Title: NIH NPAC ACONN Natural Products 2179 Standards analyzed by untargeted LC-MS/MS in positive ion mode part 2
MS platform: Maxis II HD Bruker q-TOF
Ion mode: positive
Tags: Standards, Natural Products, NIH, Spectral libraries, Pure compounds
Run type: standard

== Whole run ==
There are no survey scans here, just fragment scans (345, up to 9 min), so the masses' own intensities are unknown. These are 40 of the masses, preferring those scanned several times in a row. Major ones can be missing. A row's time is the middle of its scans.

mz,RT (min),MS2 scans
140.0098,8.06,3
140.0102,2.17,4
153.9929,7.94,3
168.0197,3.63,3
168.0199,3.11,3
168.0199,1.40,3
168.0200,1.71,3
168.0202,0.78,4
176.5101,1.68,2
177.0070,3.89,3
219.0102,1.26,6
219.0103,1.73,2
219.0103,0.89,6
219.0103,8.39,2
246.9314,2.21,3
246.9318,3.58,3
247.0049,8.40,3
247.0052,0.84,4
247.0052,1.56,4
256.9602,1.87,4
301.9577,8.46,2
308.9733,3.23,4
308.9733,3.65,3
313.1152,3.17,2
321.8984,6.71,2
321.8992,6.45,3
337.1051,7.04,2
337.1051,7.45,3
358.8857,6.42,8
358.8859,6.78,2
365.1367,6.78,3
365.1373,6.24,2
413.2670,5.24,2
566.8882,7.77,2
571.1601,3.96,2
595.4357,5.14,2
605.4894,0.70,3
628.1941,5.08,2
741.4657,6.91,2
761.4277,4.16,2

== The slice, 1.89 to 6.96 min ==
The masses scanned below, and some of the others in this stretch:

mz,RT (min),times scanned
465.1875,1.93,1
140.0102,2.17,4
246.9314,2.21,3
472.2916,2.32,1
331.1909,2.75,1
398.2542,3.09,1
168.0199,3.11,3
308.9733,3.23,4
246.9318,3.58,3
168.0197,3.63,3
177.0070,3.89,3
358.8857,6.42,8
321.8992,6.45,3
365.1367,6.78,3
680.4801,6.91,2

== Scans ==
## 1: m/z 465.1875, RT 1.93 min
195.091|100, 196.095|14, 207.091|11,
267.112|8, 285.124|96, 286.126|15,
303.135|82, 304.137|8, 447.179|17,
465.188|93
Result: C22H29N2O9+; most likely C22H28N2O9 as [M+H]+. No structure assigned. Confidence 0.96.

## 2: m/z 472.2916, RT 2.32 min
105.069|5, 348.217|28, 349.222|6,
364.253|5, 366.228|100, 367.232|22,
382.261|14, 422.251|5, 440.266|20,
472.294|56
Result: Ion formula C24H42NO8+; adduct and structure open. Confidence 0.95.

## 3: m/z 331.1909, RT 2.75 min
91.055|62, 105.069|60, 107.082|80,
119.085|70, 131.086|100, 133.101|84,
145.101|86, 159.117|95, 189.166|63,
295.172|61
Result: Ion formula C20H27O4+; adduct and structure open. Confidence 0.98.

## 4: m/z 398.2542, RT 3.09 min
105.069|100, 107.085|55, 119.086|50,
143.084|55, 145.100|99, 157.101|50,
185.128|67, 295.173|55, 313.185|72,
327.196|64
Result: Ion formula C21H36NO6+; adduct and structure open. Confidence 0.93.

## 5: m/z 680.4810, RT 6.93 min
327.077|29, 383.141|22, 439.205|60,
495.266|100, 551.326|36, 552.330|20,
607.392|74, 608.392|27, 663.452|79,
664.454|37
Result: Ion formula C42H67NO4P+; adduct and structure open. Confidence 0.94.

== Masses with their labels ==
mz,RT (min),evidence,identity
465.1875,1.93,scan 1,probably C22H28N2O9 [M+H]+
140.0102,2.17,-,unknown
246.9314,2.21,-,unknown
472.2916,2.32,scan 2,C24H42NO8+
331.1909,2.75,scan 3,C20H27O4+
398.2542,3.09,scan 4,C21H36NO6+
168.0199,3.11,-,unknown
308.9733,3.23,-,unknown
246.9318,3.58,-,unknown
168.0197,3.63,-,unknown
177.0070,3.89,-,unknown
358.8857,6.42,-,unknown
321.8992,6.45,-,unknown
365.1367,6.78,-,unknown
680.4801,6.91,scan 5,C42H67NO4P+